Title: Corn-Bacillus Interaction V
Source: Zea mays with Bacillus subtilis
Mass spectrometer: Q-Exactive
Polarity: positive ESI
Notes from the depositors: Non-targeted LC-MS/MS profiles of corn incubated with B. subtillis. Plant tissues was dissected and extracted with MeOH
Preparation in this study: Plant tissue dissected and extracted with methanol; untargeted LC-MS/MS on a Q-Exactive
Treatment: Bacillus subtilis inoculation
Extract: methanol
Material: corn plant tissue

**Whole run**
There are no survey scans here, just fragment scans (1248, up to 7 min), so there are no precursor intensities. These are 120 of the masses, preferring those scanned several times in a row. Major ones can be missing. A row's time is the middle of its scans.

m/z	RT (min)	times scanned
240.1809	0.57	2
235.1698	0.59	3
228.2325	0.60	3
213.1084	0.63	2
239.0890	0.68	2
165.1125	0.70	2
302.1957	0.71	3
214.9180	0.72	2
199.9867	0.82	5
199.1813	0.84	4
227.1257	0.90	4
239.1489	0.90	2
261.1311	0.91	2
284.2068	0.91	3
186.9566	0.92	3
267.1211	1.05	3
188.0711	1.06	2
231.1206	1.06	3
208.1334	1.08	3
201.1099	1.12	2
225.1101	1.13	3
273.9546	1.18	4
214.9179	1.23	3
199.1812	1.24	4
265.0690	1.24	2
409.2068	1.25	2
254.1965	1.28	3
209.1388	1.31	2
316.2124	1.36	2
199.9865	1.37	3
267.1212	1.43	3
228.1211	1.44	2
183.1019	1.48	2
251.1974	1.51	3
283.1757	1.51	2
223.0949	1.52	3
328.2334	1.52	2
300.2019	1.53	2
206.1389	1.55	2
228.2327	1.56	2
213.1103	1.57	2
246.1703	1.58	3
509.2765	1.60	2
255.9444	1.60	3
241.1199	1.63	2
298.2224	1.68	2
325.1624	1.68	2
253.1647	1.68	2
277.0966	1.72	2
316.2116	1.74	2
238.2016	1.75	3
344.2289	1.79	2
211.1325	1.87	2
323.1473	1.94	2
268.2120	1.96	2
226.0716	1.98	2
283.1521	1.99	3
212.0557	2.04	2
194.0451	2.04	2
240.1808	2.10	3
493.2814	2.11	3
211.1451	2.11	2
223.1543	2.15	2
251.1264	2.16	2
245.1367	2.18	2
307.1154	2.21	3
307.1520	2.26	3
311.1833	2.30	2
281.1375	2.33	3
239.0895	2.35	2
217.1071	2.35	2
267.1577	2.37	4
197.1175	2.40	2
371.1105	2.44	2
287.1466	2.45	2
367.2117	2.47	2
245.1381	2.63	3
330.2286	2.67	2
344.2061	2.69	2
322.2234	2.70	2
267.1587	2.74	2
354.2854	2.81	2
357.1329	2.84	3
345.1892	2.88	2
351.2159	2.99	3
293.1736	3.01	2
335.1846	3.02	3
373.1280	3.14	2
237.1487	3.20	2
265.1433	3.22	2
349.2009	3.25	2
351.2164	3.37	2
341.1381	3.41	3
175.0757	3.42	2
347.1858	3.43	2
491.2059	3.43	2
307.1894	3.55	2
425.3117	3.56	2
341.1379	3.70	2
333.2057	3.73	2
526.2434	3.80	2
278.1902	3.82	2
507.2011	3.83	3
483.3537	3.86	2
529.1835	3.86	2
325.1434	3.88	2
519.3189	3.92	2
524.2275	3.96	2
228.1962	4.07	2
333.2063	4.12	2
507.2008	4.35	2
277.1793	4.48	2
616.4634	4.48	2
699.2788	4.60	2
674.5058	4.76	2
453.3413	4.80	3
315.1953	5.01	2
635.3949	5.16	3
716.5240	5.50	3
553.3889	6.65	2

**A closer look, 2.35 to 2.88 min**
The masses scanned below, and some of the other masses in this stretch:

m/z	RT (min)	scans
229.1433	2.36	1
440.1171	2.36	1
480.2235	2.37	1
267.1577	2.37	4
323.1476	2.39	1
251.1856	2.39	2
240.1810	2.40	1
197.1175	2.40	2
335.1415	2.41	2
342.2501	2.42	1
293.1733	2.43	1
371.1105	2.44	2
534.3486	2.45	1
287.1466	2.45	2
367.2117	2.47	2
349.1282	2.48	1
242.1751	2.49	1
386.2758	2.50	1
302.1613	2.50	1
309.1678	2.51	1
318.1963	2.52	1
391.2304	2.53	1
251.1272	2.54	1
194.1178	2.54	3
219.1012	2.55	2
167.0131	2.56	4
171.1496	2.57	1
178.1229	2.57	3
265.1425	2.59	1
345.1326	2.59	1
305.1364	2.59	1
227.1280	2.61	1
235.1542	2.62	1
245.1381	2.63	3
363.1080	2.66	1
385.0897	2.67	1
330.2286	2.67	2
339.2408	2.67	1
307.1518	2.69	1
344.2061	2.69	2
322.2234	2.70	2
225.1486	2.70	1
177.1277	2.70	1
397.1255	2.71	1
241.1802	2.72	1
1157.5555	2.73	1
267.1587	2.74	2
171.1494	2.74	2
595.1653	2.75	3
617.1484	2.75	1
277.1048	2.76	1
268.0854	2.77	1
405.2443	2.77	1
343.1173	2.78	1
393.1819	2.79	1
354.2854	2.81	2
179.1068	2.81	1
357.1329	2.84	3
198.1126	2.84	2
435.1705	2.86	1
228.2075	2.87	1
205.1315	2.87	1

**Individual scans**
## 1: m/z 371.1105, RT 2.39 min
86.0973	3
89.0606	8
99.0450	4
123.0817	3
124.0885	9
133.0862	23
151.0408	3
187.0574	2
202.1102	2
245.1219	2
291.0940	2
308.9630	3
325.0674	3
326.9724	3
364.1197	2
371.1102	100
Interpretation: Mass differences fit C2H6O to 325.0674. Small ions: 133.0862 C6H13O3+, 99.0450 C5H7O2+, 89.0606 C4H9O2+, 86.0973 C5H12N+.

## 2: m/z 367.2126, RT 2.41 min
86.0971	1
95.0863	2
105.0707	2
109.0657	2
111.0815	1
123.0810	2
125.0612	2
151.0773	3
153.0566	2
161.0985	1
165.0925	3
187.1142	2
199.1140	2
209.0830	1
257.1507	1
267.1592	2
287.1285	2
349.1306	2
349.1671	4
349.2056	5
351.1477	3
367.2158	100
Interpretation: Small ions: 123.0810 C8H11O+, 109.0657 C7H9O+, 105.0707 C8H9+, 95.0863 C7H11+, 86.0971 C5H12N+.

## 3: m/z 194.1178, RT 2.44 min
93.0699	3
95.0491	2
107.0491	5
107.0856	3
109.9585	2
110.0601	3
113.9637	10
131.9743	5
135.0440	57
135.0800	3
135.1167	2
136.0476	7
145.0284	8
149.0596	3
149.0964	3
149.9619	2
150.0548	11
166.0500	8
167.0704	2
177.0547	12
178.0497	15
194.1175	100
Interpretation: C11H16NO2+; most likely C11H15NO2 as [M+H]+. No structure assigned. (p = 0.71).
Assigned peaks:
- 93.0699 C7H9+
- 95.0491 C6H7O+ loss of C5H9NO
- 107.0491 C7H7O+ loss of C4H9NO
- 107.0856 C8H11+ loss of C3H5NO2
- 110.0601 C6H8NO+ loss of C5H8O
- 135.0440 C8H7O2+ loss of C3H9N
- 135.0800 C9H11O+ loss of C2H5NO
- 135.1167 C10H15+ loss of CHNO2
- 149.0596 C9H9O2+ loss of C2H7N
- 149.0964 C10H13O+ loss of CH3NO
- 150.0548 C8H8NO2+ loss of C3H8
- 194.1175 C11H16NO2+ precursor

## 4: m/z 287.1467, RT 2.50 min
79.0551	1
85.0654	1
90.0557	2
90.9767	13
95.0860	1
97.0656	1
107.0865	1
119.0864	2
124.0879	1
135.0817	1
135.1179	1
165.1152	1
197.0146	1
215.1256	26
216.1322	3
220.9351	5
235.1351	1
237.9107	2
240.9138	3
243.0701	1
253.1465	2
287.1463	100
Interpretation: Tentative composition C12H24NaO6+. (p = 0.63).
Ranked candidates for C12H24O6 [M+Na]+:
- 3-[2-[2-(2-propoxyethoxy)ethoxy]ethoxy]propanoic acid, CCCOCCOCCOCCOCCC(=O)O, p=0.24
- CCCOCCOCCOCCOC(=O)C(C)O (in silico), p=0.03
- something else, p=0.73
Assigned peaks:
- 79.0551 C6H7+
- 85.0654 C5H9O+
- 95.0860 C7H11+
- 97.0656 C6H9O+
- 119.0864 C9H11+
- 135.1179 C10H15+
- 215.1256 C9H20NaO4+ loss of C3H4O2
- 287.1463 C12H24NaO6+ precursor

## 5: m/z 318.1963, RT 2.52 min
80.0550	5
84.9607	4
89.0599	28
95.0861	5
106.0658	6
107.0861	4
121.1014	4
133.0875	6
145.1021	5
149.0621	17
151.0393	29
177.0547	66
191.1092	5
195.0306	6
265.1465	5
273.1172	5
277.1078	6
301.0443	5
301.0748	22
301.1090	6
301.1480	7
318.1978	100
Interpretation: Small ions: 145.1021 C11H13+, 121.1014 C9H13+, 107.0861 C8H11+, 106.0658 C7H8N+, 95.0861 C7H11+, 89.0599 C4H9O2+.

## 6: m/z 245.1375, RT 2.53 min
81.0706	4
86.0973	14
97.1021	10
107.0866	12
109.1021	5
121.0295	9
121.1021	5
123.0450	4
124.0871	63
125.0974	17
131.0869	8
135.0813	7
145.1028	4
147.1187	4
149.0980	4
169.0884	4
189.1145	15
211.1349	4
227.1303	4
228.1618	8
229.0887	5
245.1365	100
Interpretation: Small ions: 121.1021 C9H13+, 109.1021 C8H13+, 97.1021 C7H13+, 86.0973 C5H12N+, 81.0706 C6H9+.

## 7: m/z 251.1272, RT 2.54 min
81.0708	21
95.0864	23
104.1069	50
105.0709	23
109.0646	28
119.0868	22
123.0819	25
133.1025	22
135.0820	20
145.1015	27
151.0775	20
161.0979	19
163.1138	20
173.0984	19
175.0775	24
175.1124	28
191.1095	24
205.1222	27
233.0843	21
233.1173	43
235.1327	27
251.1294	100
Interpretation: Ion formula C14H19O4+; adduct and structure open.

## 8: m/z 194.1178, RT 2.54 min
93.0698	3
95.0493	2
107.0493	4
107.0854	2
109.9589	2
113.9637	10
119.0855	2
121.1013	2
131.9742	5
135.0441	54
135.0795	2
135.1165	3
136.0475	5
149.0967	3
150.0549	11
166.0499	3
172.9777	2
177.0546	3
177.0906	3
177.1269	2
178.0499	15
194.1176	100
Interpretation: C11H16NO2+; most likely C11H15NO2 as [M+H]+. No structure assigned. (p = 0.72).
Assigned peaks:
- 93.0698 C7H9+
- 107.0493 C7H7O+ loss of C4H9NO
- 107.0854 C8H11+ loss of C3H5NO2
- 119.0855 C9H11+ loss of C2H5NO2
- 135.0441 C8H7O2+ loss of C3H9N
- 135.1165 C10H15+ loss of CHNO2
- 149.0967 C10H13O+ loss of CH3NO
- 150.0549 C8H8NO2+ loss of C3H8
- 177.0906 C11H13O2+ loss of NH3
- 194.1176 C11H16NO2+ precursor

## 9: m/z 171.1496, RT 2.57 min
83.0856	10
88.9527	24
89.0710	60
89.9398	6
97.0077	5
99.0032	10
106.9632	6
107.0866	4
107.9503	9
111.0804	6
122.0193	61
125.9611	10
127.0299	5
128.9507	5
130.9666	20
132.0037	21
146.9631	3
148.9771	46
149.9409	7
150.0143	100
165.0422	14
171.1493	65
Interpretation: Tentative composition C9H19N2O+. This spectrum alone may not be enough to confirm it. Much of the strong signal is not assigned to this ion.

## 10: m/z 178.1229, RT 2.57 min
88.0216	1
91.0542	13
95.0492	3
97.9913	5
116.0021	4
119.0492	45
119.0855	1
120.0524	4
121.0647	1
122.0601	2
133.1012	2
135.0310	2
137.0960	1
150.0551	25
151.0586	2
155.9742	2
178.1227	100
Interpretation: Ion formula C11H16NO+; adduct and structure open. (p = 0.96).
Assigned peaks:
- 91.0542 C7H7+ loss of C4H9NO
- 95.0492 C6H7O+ loss of C5H9N
- 119.0492 C8H7O+ loss of C3H9N
- 122.0601 C7H8NO+ loss of C4H8
- 178.1227 C11H16NO+ precursor

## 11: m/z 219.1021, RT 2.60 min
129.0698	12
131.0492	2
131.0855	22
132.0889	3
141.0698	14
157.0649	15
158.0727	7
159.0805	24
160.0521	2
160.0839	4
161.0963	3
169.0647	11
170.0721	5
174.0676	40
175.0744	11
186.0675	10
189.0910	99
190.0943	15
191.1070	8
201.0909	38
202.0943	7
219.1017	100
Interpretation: Ion formula C13H15O3+; adduct and structure open. May be an in-source fragment. (p = 1.00).
Assigned peaks:
- 129.0698 C10H9+ loss of C3H6O3
- 131.0855 C10H11+ loss of C3H4O3
- 141.0698 C11H9+ loss of C2H6O3
- 157.0649 C11H9O+ loss of C2H6O2
- 159.0805 C11H11O+ loss of C2H4O2
- 169.0647 C12H9O+
- 174.0676 C11H10O2+•
- 186.0675 C12H10O2+•
- 189.0910 C12H13O2+ loss of CH2O
- 191.1070 C12H15O2+ loss of CO
- 201.0909 C13H13O2+ loss of H2O
- 219.1017 C13H15O3+ precursor

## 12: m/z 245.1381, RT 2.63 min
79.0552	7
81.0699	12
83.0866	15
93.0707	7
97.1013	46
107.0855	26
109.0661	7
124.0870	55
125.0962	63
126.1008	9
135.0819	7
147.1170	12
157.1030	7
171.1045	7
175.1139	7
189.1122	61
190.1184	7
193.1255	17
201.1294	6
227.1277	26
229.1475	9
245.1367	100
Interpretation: Mass differences fit H2O to 227.1277. Small ions: 107.0855 C8H11+, 97.1013 C7H13+, 93.0707 C7H9+, 81.0699 C6H9+, 79.0552 C6H7+.

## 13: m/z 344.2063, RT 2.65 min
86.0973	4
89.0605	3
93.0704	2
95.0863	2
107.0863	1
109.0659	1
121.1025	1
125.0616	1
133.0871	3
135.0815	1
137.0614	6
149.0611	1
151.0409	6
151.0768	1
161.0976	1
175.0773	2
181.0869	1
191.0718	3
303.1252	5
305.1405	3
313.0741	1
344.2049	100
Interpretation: Tentative composition C17H30NO6+. This spectrum alone may not be enough to confirm it.

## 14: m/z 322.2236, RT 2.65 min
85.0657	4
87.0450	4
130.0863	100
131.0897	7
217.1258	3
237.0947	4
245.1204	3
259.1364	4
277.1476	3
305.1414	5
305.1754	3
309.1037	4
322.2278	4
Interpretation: Tentative composition C15H32NO6+. This spectrum alone may not be enough to confirm it. (p = 0.60).
Assigned peaks:
- 85.0657 C5H9O+
- 87.0450 C4H7O2+

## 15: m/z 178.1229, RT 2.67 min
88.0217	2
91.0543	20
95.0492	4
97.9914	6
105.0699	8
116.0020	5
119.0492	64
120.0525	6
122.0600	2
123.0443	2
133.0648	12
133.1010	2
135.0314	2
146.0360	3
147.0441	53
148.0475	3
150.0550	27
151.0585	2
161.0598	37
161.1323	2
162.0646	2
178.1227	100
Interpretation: Ion formula C11H16NO+; adduct and structure open.

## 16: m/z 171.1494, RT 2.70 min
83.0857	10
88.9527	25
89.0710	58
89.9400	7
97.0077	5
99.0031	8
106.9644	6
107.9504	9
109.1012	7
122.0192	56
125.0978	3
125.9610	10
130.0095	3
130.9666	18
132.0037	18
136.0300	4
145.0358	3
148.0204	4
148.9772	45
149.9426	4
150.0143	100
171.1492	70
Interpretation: Tentative composition C9H19N2O+. May be an in-source fragment. Much of the strong signal is not assigned to this ion.

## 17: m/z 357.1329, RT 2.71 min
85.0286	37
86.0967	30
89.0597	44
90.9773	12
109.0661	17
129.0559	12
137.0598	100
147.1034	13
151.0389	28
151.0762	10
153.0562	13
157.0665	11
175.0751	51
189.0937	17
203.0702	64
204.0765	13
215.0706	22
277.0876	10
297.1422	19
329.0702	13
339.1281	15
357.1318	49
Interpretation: Small ions: 151.0762 C9H11O2+, 89.0597 C4H9O2+, 86.0967 C5H12N+, 85.0286 C4H5O2+.

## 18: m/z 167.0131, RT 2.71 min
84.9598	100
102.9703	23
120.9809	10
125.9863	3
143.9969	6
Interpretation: Reads as inorganic or metal-containing ion. (p = 0.80)

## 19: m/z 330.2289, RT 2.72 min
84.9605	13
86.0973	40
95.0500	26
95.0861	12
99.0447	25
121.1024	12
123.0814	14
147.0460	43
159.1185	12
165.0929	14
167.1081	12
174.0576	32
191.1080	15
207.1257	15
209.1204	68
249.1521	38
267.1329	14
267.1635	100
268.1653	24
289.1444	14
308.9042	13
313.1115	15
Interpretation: Tentative composition C17H32NO5+. Much of the strong signal is not assigned to this ion.

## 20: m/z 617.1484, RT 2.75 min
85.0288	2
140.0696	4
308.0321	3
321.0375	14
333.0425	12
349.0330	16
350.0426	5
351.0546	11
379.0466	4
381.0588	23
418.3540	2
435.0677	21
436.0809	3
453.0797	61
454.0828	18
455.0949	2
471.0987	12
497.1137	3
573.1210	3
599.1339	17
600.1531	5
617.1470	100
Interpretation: [M+Na]+ of C27H30O15; probably 2''-O-rhamnosylisoorietin, CC1OC(OC2C(c3c(O)cc4oc(-c5ccc(O)c(O)c5)cc(=O)c4c3O)OC(CO)C(O)C2O)C(O)C(O)C1O or a near isomer. (p = 0.82).
Ranked candidates for C27H30O15 [M+Na]+:
- 2''-O-rhamnosylisoorietin, CC1OC(OC2C(c3c(O)cc4oc(-c5ccc(O)c(O)c5)cc(=O)c4c3O)OC(CO)C(O)C2O)C(O)C(O)C1O, p=0.31
- Orientin 2''-O-rhamnoside, CC1OC(OC2C(c3c(O)cc(O)c4c(=O)cc(-c5ccc(O)c(O)c5)oc34)OC(CO)C(O)C2O)C(O)C(O)C1O, p=0.04
- something else, p=0.65
Assigned peaks:
- 321.0375 C16H10NaO6+
- 333.0425 C10H14NaO11+
- 349.0330 C17H10NaO7+
- 379.0466 C11H16NaO13+
- 435.0677 C21H16NaO9+
- 453.0797 C21H18NaO10+
- 455.0949 C21H20NaO10+
- 617.1470 C27H30NaO15+ precursor

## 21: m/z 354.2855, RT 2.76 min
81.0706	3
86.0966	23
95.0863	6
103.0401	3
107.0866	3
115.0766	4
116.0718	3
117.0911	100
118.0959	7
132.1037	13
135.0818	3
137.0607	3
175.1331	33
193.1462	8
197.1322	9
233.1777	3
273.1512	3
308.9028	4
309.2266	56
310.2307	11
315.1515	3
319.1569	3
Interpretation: Ion formula C17H40NO6+; adduct and structure open. (p = 0.93).
Assigned peaks:
- 95.0863 C7H11+
- 117.0911 C6H13O2+
- 175.1331 C9H19O3+
- 309.2266 C15H33O6+ loss of C2H7N

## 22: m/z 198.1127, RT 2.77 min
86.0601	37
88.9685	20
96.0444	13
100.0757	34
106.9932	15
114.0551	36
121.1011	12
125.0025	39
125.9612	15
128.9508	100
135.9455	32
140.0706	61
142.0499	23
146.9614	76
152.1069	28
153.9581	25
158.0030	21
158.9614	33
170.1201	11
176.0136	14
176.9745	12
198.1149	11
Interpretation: Tentative composition C10H16NO3+. This spectrum alone may not be enough to confirm it. Much of the strong signal is not assigned to this ion.

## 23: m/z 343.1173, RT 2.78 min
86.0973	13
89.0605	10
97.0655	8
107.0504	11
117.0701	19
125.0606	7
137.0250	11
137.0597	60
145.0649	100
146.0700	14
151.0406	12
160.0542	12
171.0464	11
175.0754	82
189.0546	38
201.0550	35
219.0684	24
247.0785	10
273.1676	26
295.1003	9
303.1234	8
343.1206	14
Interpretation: Small ions: 125.0606 C7H9O2+, 117.0701 C9H9+, 97.0655 C6H9O+, 89.0605 C4H9O2+, 86.0973 C5H12N+.

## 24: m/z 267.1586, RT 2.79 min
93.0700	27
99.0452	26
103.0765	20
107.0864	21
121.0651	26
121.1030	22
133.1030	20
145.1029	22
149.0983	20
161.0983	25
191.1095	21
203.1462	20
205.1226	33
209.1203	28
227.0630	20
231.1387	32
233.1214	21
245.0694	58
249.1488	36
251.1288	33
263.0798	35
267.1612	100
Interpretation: Mass differences fit H2O to 249.1488. Small ions: 121.0651 C8H9O+, 107.0864 C8H11+, 93.0700 C7H9+.

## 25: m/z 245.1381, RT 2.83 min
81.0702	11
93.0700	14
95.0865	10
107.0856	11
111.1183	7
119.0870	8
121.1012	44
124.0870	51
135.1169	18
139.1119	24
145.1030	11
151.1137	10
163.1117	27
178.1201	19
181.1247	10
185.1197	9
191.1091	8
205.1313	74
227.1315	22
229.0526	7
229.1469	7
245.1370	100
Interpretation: Tentative composition C12H21O5+. Another ion of the same compound would help confirm this.

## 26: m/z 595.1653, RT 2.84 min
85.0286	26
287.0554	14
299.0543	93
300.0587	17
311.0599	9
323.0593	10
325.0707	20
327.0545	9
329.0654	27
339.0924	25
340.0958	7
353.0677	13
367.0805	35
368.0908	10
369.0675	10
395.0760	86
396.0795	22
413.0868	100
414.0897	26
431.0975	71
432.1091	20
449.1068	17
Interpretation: Elutes with scan 20, and together they fit one molecule, C27H30O15, as [M+Na]+ there and [M+H]+ here. So this ion is probably C27H31O15+.
Assigned peaks:
- 85.0286 C4H5O2+
- 287.0554 C15H11O6+
- 299.0543 C16H11O6+
- 311.0599 C10H15O11+
- 323.0593 C11H15O11+
- 325.0707 C18H13O6+
- 327.0545 C10H15O12+
- 329.0654 C17H13O7+
- 339.0924 C12H19O11+
- 353.0677 C19H13O7+
- 367.0805 C20H15O7+
- 369.0675 C12H17O13+
- 413.0868 C21H17O9+
- 431.0975 C21H19O10+
- 449.1068 C21H21O11+

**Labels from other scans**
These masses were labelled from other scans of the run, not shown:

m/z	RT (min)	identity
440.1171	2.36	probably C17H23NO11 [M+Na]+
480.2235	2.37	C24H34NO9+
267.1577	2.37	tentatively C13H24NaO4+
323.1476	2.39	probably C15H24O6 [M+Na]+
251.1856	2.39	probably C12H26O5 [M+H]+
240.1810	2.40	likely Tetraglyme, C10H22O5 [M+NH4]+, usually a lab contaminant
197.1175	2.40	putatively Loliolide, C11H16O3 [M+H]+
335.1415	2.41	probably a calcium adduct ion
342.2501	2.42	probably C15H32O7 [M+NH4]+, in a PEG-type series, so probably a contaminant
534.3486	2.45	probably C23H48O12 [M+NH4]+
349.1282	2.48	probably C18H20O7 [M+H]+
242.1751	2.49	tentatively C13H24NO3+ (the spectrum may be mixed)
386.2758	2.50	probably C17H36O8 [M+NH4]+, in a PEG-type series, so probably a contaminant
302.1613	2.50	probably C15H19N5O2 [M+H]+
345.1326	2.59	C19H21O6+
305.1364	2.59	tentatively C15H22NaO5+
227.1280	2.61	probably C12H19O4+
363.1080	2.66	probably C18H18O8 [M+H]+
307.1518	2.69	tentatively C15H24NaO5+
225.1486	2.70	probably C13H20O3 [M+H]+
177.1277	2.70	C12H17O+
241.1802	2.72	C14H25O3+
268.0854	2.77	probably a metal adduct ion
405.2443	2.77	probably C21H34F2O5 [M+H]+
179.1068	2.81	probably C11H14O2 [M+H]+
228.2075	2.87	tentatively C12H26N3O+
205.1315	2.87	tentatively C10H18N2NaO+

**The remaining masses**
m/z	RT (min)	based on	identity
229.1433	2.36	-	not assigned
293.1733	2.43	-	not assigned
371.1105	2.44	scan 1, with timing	probably [M+Na]+ of the molecule that gives 349.1282 (C18H20O7)
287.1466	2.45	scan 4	tentatively C12H24NaO6+
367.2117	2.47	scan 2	not assigned
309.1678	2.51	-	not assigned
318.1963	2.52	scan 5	not assigned
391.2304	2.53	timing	probably [M+Na]+ of the molecule that gives 386.2758 (C17H36O8), in a PEG-type series, so probably a contaminant
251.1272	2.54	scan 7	probably C14H19O4+
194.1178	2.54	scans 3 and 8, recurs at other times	probably C11H15NO2 [M+H]+ (perhaps background, or a peak's tail)
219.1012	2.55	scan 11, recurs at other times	C13H15O3+ (perhaps background, or a peak's tail)
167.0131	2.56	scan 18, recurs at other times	probably an inorganic or metal-containing ion (perhaps background, or a peak's tail)
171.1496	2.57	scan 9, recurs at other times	tentatively C9H19N2O+ (the spectrum may be mixed) (perhaps background, or a peak's tail)
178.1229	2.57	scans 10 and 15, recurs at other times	C11H16NO+ (perhaps background, or a peak's tail)
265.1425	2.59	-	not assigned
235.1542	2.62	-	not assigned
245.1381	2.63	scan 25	tentatively C12H21O5+
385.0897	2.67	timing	probably [M+Na]+ of the molecule that gives 363.1080 (C18H18O8)
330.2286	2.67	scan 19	tentatively C17H32NO5+ (the spectrum may be mixed)
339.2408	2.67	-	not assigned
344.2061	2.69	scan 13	tentatively C17H30NO6+
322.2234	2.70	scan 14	tentatively C15H32NO6+
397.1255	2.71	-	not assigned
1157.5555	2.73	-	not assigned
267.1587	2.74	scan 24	not assigned
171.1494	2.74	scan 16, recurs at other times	tentatively C9H19N2O+ (the spectrum may be mixed) (perhaps background, or a peak's tail)
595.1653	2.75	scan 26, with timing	probably [M+H]+ of the molecule that gives 617.1484 (likely 2''-O-rhamnosylisoorietin or an isomer)
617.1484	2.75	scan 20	likely 2''-O-rhamnosylisoorietin or an isomer, C27H30O15 [M+Na]+
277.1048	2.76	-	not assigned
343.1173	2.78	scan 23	not assigned
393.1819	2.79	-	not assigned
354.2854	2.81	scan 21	C17H40NO6+
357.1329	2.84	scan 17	not assigned
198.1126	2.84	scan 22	tentatively C10H16NO3+ (the spectrum may be mixed)
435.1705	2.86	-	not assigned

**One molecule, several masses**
- At 2.48 min, 2 masses probably come from one molecule, C18H20O7: 349.1282 [M+H]+ and 371.1105 [M+Na]+.
- At 2.50 min, 2 masses probably come from one molecule, C17H36O8, in a PEG-type series, so probably a contaminant: 386.2758 [M+NH4]+ and 391.2304 [M+Na]+.
- At 2.66 min, 2 masses probably come from one molecule, C18H18O8: 363.1080 [M+H]+ and 385.0897 [M+Na]+.
- At 2.75 min, 2 masses probably come from one molecule, likely 2''-O-rhamnosylisoorietin or an isomer (C27H30O15): 617.1484 [M+Na]+ and 595.1653 [M+H]+.